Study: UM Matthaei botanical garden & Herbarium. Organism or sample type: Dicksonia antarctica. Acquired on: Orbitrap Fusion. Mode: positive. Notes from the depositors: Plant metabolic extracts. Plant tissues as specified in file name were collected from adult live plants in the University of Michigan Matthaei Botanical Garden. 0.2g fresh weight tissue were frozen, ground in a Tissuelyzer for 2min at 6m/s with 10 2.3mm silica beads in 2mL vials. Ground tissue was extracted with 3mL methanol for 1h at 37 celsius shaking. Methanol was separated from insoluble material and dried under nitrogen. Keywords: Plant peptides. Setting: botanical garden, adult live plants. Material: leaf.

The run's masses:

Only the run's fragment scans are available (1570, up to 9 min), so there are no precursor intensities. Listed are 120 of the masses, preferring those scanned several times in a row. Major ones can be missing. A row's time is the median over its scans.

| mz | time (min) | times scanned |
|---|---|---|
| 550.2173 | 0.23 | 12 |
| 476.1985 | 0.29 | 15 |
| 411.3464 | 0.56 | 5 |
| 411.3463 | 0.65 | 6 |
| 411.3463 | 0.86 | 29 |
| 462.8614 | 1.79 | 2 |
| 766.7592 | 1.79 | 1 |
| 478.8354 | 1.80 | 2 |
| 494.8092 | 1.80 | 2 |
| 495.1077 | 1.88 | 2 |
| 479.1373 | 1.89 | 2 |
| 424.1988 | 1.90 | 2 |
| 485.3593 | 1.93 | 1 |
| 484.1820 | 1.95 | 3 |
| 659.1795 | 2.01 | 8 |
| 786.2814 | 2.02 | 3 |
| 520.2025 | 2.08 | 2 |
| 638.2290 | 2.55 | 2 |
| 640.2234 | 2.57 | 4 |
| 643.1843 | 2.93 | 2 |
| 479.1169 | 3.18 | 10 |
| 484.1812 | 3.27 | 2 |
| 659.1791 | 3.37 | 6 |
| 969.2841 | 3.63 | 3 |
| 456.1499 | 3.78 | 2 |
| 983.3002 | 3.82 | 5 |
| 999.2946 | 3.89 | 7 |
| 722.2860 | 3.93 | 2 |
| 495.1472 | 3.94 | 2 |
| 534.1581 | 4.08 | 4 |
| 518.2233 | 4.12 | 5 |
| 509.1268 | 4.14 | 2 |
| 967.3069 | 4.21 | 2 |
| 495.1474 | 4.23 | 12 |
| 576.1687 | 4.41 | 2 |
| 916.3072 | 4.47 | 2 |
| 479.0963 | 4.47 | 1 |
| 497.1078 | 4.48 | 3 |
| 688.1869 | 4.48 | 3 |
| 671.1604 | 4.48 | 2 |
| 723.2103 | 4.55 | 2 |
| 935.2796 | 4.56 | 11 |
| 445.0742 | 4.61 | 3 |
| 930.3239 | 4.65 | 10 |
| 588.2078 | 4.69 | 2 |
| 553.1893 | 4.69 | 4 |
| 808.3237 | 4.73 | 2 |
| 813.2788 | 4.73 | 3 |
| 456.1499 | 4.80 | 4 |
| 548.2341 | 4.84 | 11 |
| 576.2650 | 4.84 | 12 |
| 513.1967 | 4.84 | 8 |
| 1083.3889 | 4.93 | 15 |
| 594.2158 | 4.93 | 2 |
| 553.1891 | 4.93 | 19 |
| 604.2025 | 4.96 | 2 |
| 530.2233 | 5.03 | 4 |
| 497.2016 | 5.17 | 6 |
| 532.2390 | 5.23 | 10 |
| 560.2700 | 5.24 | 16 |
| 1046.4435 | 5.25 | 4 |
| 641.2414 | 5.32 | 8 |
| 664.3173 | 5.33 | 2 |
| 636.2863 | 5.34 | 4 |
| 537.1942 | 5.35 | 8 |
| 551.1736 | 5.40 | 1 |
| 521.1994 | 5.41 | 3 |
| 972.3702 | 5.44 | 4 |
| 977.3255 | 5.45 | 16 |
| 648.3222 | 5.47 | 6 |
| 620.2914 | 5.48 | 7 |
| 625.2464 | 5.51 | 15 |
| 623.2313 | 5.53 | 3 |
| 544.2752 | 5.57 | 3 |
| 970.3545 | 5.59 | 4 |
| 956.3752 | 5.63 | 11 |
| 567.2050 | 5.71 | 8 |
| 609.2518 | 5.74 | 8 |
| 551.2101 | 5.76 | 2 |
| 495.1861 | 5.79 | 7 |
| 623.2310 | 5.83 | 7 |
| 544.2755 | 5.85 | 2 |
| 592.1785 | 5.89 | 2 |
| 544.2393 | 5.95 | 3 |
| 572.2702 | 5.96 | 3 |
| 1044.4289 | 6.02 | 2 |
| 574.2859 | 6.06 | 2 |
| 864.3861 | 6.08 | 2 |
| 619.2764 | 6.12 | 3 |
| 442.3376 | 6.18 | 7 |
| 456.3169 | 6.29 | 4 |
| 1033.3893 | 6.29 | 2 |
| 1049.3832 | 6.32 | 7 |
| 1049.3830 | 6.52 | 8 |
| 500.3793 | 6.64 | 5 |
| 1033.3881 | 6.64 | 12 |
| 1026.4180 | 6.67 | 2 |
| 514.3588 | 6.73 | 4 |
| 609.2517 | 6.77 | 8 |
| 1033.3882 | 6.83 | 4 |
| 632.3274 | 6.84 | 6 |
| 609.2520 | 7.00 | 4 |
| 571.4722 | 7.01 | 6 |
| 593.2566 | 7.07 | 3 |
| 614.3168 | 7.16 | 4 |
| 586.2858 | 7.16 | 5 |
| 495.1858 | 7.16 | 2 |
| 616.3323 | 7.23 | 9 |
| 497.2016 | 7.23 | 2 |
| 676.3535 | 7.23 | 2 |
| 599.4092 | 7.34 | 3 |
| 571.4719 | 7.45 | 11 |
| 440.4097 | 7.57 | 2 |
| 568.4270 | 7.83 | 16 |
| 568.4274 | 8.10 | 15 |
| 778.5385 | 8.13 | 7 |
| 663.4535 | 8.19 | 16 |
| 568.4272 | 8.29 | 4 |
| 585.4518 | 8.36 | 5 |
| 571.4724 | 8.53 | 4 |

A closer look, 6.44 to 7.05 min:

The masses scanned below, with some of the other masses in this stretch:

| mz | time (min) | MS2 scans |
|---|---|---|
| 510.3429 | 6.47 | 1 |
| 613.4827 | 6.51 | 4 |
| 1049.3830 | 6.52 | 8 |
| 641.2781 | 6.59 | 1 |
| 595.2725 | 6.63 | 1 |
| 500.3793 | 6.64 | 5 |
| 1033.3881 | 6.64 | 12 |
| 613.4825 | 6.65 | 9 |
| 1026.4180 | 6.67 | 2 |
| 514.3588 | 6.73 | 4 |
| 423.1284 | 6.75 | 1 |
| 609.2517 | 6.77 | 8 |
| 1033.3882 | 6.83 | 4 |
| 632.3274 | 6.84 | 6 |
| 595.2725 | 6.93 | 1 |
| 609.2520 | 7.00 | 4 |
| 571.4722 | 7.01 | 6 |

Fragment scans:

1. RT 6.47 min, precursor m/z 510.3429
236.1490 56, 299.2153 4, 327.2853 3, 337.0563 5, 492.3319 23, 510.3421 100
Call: Ion formula probably C28H48NO7+. (p = 0.89).
Fragment ions:
- 510.3421 = C28H48NO7+ precursor
- 492.3319 = C28H46NO6+ (H2O lost)
- 236.1490 = C10H22NO5+

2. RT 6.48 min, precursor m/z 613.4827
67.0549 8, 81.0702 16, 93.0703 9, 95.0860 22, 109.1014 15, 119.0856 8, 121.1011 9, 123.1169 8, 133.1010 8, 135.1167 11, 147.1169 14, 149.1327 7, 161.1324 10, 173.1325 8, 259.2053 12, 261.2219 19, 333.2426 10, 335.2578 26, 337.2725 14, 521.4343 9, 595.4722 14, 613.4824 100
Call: The ion is C39H65O5+. (p = 1.00). Likely class: Glycerolipids.
Fragment ions:
- 613.4824 = C39H65O5+ precursor
- 595.4722 = C39H63O4+ (H2O lost)
- 521.4343 = C36H57O2+ (C3H8O3 lost)
- 337.2725 = C21H37O3+
- 335.2578 = C21H35O3+
- 333.2426 = C21H33O3+
- 261.2219 = C18H29O+
- 259.2053 = C18H27O+
- 173.1325 = C13H17+
- 161.1324 = C12H17+
- 149.1327 = C11H17+
- 147.1169 = C11H15+
- 135.1167 = C10H15+
- 133.1010 = C10H13+
- 123.1169 = C9H15+
- 121.1011 = C9H13+
- 119.0856 = C9H11+
- 109.1014 = C8H13+
- 95.0860 = C7H11+
- 93.0703 = C7H9+
- 81.0702 = C6H9+
- 67.0549 = C5H7+

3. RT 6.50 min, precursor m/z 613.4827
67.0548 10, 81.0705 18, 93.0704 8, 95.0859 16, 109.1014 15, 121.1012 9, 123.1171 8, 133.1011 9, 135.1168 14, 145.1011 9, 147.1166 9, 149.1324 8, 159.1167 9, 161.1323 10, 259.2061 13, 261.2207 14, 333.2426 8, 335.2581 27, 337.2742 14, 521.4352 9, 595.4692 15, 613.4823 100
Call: The ion is C39H65O5+. (p = 1.00).
Fragment ions:
- 613.4823 = C39H65O5+ precursor
- 521.4352 = C36H57O2+ (C3H8O3 lost)
- 337.2742 = C21H37O3+
- 335.2581 = C21H35O3+
- 333.2426 = C21H33O3+
- 261.2207 = C18H29O+
- 259.2061 = C18H27O+
- 161.1323 = C12H17+
- 159.1167 = C12H15+
- 149.1324 = C11H17+
- 147.1166 = C11H15+
- 145.1011 = C11H13+
- 135.1168 = C10H15+
- 133.1011 = C10H13+
- 123.1171 = C9H15+
- 121.1012 = C9H13+
- 109.1014 = C8H13+
- 95.0859 = C7H11+
- 93.0704 = C7H9+
- 81.0705 = C6H9+
- 67.0548 = C5H7+

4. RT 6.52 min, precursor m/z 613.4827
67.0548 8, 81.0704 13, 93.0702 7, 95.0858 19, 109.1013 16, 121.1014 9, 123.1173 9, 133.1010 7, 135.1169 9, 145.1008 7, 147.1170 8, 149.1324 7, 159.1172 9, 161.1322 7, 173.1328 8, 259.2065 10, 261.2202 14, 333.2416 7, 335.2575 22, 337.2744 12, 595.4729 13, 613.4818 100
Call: The ion is C39H65O5+. (p = 1.00). Likely class: Glycerolipids.
Fragment ions:
- 613.4818 = C39H65O5+ precursor
- 595.4729 = C39H63O4+ (H2O lost)
- 337.2744 = C21H37O3+
- 335.2575 = C21H35O3+
- 333.2416 = C21H33O3+
- 259.2065 = C18H27O+
- 173.1328 = C13H17+
- 161.1322 = C12H17+
- 159.1172 = C12H15+
- 149.1324 = C11H17+
- 147.1170 = C11H15+
- 145.1008 = C11H13+
- 135.1169 = C10H15+
- 133.1010 = C10H13+
- 123.1173 = C9H15+
- 121.1014 = C9H13+
- 109.1013 = C8H13+
- 95.0858 = C7H11+
- 93.0702 = C7H9+
- 81.0704 = C6H9+
- 67.0548 = C5H7+

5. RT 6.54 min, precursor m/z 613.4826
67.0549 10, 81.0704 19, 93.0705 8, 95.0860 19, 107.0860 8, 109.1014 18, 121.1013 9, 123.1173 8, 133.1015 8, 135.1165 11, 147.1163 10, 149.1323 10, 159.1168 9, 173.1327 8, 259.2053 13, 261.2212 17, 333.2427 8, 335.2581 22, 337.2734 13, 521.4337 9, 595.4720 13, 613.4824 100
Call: The ion is C39H65O5+. (p = 1.00). Likely class: Glycerolipids.
Fragment ions:
- 613.4824 = C39H65O5+ precursor
- 595.4720 = C39H63O4+ (H2O lost)
- 521.4337 = C36H57O2+ (C3H8O3 lost)
- 337.2734 = C21H37O3+
- 335.2581 = C21H35O3+
- 333.2427 = C21H33O3+
- 261.2212 = C18H29O+
- 259.2053 = C18H27O+
- 173.1327 = C13H17+
- 159.1168 = C12H15+
- 149.1323 = C11H17+
- 147.1163 = C11H15+
- 135.1165 = C10H15+
- 133.1015 = C10H13+
- 123.1173 = C9H15+
- 121.1013 = C9H13+
- 109.1014 = C8H13+
- 107.0860 = C8H11+
- 95.0860 = C7H11+
- 93.0705 = C7H9+
- 81.0704 = C6H9+
- 67.0549 = C5H7+

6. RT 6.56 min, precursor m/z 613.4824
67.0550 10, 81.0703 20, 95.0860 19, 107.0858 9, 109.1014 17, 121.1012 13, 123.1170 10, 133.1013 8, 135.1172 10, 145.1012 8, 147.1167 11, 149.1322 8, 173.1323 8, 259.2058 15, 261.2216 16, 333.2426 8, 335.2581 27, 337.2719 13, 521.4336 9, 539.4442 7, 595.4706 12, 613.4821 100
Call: The ion is C39H65O5+. (p = 1.00). Likely class: Glycerolipids.
Fragment ions:
- 613.4821 = C39H65O5+ precursor
- 595.4706 = C39H63O4+ (H2O lost)
- 539.4442 = C36H59O3+ (C3H6O2 lost)
- 521.4336 = C36H57O2+ (C3H8O3 lost)
- 335.2581 = C21H35O3+
- 333.2426 = C21H33O3+
- 261.2216 = C18H29O+
- 259.2058 = C18H27O+
- 173.1323 = C13H17+
- 149.1322 = C11H17+
- 147.1167 = C11H15+
- 145.1012 = C11H13+
- 135.1172 = C10H15+
- 133.1013 = C10H13+
- 123.1170 = C9H15+
- 121.1012 = C9H13+
- 109.1014 = C8H13+
- 107.0858 = C8H11+
- 95.0860 = C7H11+
- 81.0703 = C6H9+
- 67.0550 = C5H7+

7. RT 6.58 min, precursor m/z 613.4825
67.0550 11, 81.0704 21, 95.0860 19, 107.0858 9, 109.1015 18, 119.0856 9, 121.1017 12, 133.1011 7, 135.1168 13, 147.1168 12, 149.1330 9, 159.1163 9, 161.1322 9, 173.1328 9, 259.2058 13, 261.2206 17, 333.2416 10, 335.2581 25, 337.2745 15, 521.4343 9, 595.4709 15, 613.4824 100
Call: The ion is C39H65O5+. (p = 1.00). Likely class: Glycerolipids.
Fragment ions:
- 613.4824 = C39H65O5+ precursor
- 595.4709 = C39H63O4+ (H2O lost)
- 521.4343 = C36H57O2+ (C3H8O3 lost)
- 337.2745 = C21H37O3+
- 335.2581 = C21H35O3+
- 333.2416 = C21H33O3+
- 261.2206 = C18H29O+
- 259.2058 = C18H27O+
- 173.1328 = C13H17+
- 161.1322 = C12H17+
- 159.1163 = C12H15+
- 149.1330 = C11H17+
- 147.1168 = C11H15+
- 135.1168 = C10H15+
- 133.1011 = C10H13+
- 121.1017 = C9H13+
- 119.0856 = C9H11+
- 109.1015 = C8H13+
- 107.0858 = C8H11+
- 95.0860 = C7H11+
- 81.0704 = C6H9+
- 67.0550 = C5H7+

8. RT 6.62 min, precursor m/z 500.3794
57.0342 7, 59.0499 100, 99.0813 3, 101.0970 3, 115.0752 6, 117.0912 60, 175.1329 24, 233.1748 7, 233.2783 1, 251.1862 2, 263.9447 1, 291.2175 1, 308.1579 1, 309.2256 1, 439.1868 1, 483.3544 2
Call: Likely PPG (8), CC(O)COC(C)COC(C)COC(C)COC(C)COC(C)COC(C)COC(C)CO (C24H50O9, [M+NH4]+). (p = 0.72).
Fragment ions:
- 233.1748 = C12H25O4+
- 175.1329 = C9H19O3+
- 117.0912 = C6H13O2+
- 115.0752 = C6H11O2+
- 59.0499 = C3H7O+
- 57.0342 = C3H5O+
Candidates for C24H50O9 [M+NH4]+, with the chance of each:
- PPG (8), CC(O)COC(C)COC(C)COC(C)COC(C)COC(C)COC(C)COC(C)CO: 0.72
- CC(O)COC(C)COC(C)COC(C)COCC(C)OCC(C)OCC(C)OCC(C)O: 0.06
- other: 0.22

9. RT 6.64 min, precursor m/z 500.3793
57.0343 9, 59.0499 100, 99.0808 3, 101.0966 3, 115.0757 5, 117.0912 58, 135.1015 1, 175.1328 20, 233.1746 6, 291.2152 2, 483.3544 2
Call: Likely PPG (8), CC(O)COC(C)COC(C)COC(C)COC(C)COC(C)COC(C)COC(C)CO (C24H50O9, [M+NH4]+). (p = 0.72). Likely class: Organooxygen compounds.
Fragment ions:
- 233.1746 = C12H25O4+
- 175.1328 = C9H19O3+
- 117.0912 = C6H13O2+
- 115.0757 = C6H11O2+
- 59.0499 = C3H7O+
- 57.0343 = C3H5O+
Candidates for C24H50O9 [M+NH4]+, with the chance of each:
- PPG (8), CC(O)COC(C)COC(C)COC(C)COC(C)COC(C)COC(C)COC(C)CO: 0.72
- CC(O)COC(C)COC(C)COC(C)COCC(C)OCC(C)OCC(C)OCC(C)O: 0.06
- other: 0.22

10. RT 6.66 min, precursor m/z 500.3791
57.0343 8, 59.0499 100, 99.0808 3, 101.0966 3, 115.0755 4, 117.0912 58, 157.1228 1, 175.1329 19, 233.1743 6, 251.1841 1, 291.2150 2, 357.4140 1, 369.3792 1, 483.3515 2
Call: Likely PPG (8), CC(O)COC(C)COC(C)COC(C)COC(C)COC(C)COC(C)COC(C)CO (C24H50O9, [M+NH4]+). (p = 0.72). Likely class: Organooxygen compounds.
Fragment ions:
- 233.1743 = C12H25O4+
- 175.1329 = C9H19O3+
- 117.0912 = C6H13O2+
- 59.0499 = C3H7O+
- 57.0343 = C3H5O+
Candidates for C24H50O9 [M+NH4]+, with the chance of each:
- PPG (8), CC(O)COC(C)COC(C)COC(C)COC(C)COC(C)COC(C)COC(C)CO: 0.72
- CC(O)COC(C)COC(C)COC(C)COCC(C)OCC(C)OCC(C)OCC(C)O: 0.06
- other: 0.22

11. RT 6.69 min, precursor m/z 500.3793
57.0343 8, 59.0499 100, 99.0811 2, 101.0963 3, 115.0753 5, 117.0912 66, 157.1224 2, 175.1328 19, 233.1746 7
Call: Likely PPG (8), CC(O)COC(C)COC(C)COC(C)COC(C)COC(C)COC(C)COC(C)CO (C24H50O9, [M+NH4]+). (p = 0.72).
Fragment ions:
- 233.1746 = C12H25O4+
- 175.1328 = C9H19O3+
- 117.0912 = C6H13O2+
- 115.0753 = C6H11O2+
- 59.0499 = C3H7O+
- 57.0343 = C3H5O+
Candidates for C24H50O9 [M+NH4]+, with the chance of each:
- PPG (8), CC(O)COC(C)COC(C)COC(C)COC(C)COC(C)COC(C)COC(C)CO: 0.72
- CC(O)COC(C)COC(C)COC(C)COCC(C)OCC(C)OCC(C)OCC(C)O: 0.06
- other: 0.22

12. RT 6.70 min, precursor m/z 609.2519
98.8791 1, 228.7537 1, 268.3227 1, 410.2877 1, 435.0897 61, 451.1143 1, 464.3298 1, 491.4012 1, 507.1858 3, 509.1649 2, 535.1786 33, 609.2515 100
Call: Ion formula probably C30H41O13+. This ion alone may not settle the call.

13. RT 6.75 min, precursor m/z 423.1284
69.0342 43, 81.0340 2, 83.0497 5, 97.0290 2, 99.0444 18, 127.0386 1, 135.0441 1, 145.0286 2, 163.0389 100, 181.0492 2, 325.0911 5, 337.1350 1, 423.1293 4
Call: [M+H-H2O]+ of C20H24O11; a weak lead is C=C(CCO)C(=O)OCC1OC(OC(=O)C=Cc2ccc(O)c(O)c2)C(O)C(O)C1O or something close to it. (p = 0.51).
Fragment ions:
- 423.1293 = C20H23O10+ precursor
- 325.0911 = C15H17O8+ (C5H6O2 lost)
- 99.0444 = C5H7O2+
- 83.0497 = C5H7O+
- 69.0342 = C4H5O+
Candidates for C20H24O11 [M+H-H2O]+, with the chance of each:
- C=C(CCO)C(=O)OCC1OC(OC(=O)C=Cc2ccc(O)c(O)c2)C(O)C(O)C1O: 0.41
- other: 0.59

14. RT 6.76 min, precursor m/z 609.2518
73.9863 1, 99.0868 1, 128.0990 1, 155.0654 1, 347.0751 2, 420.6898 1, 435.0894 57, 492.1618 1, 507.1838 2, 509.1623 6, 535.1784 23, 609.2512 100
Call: Ion formula probably C30H41O13+. This ion alone may not settle the call.

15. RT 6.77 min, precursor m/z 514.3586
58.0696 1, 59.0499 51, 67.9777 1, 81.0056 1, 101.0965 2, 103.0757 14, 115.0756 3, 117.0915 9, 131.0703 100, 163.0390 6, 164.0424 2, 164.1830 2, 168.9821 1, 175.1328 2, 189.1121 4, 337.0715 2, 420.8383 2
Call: Likely formula C24H48O10 ([M+NH4]+, ion C24H52NO10+). (p = 0.98).
Fragment ions:
- 189.1121 = C9H17O4+
- 131.0703 = C6H11O3+
- 117.0915 = C6H13O2+
- 103.0757 = C5H11O2+
- 59.0499 = C3H7O+
Candidates for C24H48O10 [M+NH4]+, with the chance of each:
- CC(O)COC(C)COC(C)COC(C)COC(C)COC(C)COC(C)COC(C)C(=O)O (in silico): 0.16
- CC(O)COC(C)COC(C)COC(C)C(=O)OC(C)COC(C)COC(C)COC(C)CO: 0.08
- CC(O)COC(C)COC(C)COC(C)COC(C)COC(C)COC(C)COCCC(=O)O: 0.04
- other: 0.72

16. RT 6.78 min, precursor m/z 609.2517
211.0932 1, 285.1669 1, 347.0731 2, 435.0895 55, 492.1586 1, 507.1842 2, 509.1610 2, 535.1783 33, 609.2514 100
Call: Ion formula probably C30H41O13+. This ion alone may not settle the call.

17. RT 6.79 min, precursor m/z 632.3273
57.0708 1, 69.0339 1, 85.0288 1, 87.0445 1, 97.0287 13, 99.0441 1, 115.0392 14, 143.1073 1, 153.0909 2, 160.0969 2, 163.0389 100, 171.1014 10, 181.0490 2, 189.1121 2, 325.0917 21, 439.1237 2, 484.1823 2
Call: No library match. Tentative formulas, best first: C30H50NO13+, score 0.79. The first would be C30H46O13 as [M+NH4]+. Assuming C30H50NO13+: fragment formulas: 325.0917 C15H17O8+, 171.1014 C9H15O3+, 115.0392 C5H7O3+, 97.0287 C5H5O2+.

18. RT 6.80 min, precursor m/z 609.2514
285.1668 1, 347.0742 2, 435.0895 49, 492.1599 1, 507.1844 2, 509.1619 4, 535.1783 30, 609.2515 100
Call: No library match. Tentative formulas, best first: C28H42NaO13+, score 0.58. The first would be C28H42O13 as [M+Na]+. Assuming C28H42NaO13+: fragment formulas: 535.1783 C24H32NaO12+, 509.1619 C22H30NaO12+, 435.0895 C18H20NaO11+.

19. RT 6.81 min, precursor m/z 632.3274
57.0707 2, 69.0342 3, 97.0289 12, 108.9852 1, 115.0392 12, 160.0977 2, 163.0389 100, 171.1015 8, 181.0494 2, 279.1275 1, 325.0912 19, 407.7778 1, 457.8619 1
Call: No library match. Tentative formulas, best first: C30H50NO13+, score 0.79. The first would be C30H46O13 as [M+NH4]+. Assuming C30H50NO13+: fragment formulas: 325.0912 C15H17O8+, 171.1015 C9H15O3+, 115.0392 C5H7O3+, 97.0289 C5H5O2+.

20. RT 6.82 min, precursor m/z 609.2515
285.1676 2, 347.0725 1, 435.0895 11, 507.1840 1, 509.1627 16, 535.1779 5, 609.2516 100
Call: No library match. Tentative formulas, best first: C28H42NaO13+, score 0.60. The first would be C28H42O13 as [M+Na]+. Assuming C28H42NaO13+: assigned product ions: 535.1779 C24H32NaO12+, 509.1627 C22H30NaO12+, 435.0895 C18H20NaO11+, 347.0725 C15H16NaO8+, 285.1676 C13H26NaO5+.

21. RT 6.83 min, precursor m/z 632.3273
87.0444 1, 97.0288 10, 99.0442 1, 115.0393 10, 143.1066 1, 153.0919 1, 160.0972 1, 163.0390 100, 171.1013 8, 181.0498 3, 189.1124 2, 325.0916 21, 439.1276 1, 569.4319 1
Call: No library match. Tentative formulas, best first: C30H50NO13+, score 0.81. The first would be C30H46O13 as [M+NH4]+. Assuming C30H50NO13+: assigned ions: 325.0916 C15H17O8+, 171.1013 C9H15O3+, 115.0393 C5H7O3+, 97.0288 C5H5O2+.

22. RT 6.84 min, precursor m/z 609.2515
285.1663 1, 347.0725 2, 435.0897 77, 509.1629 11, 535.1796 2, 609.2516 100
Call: Ion formula probably C28H42NaO13+. (p = 0.54).
Fragment ions:
- 609.2516 = C28H42NaO13+ precursor
- 509.1629 = C22H30NaO12+ (C6H12O lost)
- 435.0897 = C18H20NaO11+ (C10H22O2 lost)

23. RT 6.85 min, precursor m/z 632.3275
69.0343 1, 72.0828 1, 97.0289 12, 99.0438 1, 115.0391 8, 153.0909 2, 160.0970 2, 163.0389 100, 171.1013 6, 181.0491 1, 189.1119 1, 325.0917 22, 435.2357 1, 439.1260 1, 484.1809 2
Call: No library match. Tentative formulas, best first: C30H50NO13+, score 0.71. The first would be C30H46O13 as [M+NH4]+. Assuming C30H50NO13+: fragment formulas: 325.0917 C15H17O8+, 171.1013 C9H15O3+, 115.0391 C5H7O3+, 97.0289 C5H5O2+.

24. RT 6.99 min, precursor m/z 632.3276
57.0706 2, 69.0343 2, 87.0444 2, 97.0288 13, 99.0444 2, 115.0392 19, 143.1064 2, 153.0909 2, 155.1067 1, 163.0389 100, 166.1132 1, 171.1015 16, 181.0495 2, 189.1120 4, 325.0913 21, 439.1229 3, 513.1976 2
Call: Ion formula probably C30H50NO13+. This ion alone may not settle the call. (p = 0.78).
Fragment ions:
- 325.0913 = C15H17O8+
- 171.1015 = C9H15O3+
- 115.0392 = C5H7O3+
- 97.0288 = C5H5O2+

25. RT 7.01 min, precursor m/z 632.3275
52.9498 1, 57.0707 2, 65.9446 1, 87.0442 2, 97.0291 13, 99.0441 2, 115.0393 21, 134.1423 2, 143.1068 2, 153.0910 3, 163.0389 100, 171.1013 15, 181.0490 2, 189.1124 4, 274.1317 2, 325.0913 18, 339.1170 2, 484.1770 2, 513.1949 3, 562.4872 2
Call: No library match. Tentative formulas, best first: C30H50NO13+, score 0.73. The first would be C30H46O13 as [M+NH4]+. Assuming C30H50NO13+: fragment formulas: 325.0913 C15H17O8+, 189.1124 C9H17O4+, 171.1013 C9H15O3+, 115.0393 C5H7O3+, 97.0291 C5H5O2+.

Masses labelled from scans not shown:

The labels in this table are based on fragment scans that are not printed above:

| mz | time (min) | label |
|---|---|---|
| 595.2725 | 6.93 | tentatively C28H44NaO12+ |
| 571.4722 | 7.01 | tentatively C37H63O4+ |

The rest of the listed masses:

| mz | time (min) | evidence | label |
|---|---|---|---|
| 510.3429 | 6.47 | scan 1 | tentatively C28H48NO7+ |
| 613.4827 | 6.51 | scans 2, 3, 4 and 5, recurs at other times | C39H65O5+ (perhaps background, or a peak's tail) |
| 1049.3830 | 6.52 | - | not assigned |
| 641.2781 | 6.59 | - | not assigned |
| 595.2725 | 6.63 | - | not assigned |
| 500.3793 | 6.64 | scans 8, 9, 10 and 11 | likely PPG (8), C24H50O9 [M+NH4]+, usually a lab contaminant |
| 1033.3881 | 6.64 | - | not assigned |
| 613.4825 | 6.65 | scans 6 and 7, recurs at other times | C39H65O5+ (perhaps background, or a peak's tail) |
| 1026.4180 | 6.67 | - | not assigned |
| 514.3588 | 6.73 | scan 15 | probably C24H48O10 [M+NH4]+ |
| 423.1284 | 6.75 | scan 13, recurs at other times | tentatively C=C(CCO)C(=O)OCC1OC(OC(=O)C=Cc2ccc(O)c(O)c2)C(O)C(O)C1O or an isomer, C20H24O11 [M+H-H2O]+ (perhaps background, or a peak's tail) |
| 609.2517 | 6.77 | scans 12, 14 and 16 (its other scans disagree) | tentatively C30H41O13+ |
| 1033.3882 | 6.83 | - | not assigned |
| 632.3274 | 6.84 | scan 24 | tentatively C30H50NO13+ |
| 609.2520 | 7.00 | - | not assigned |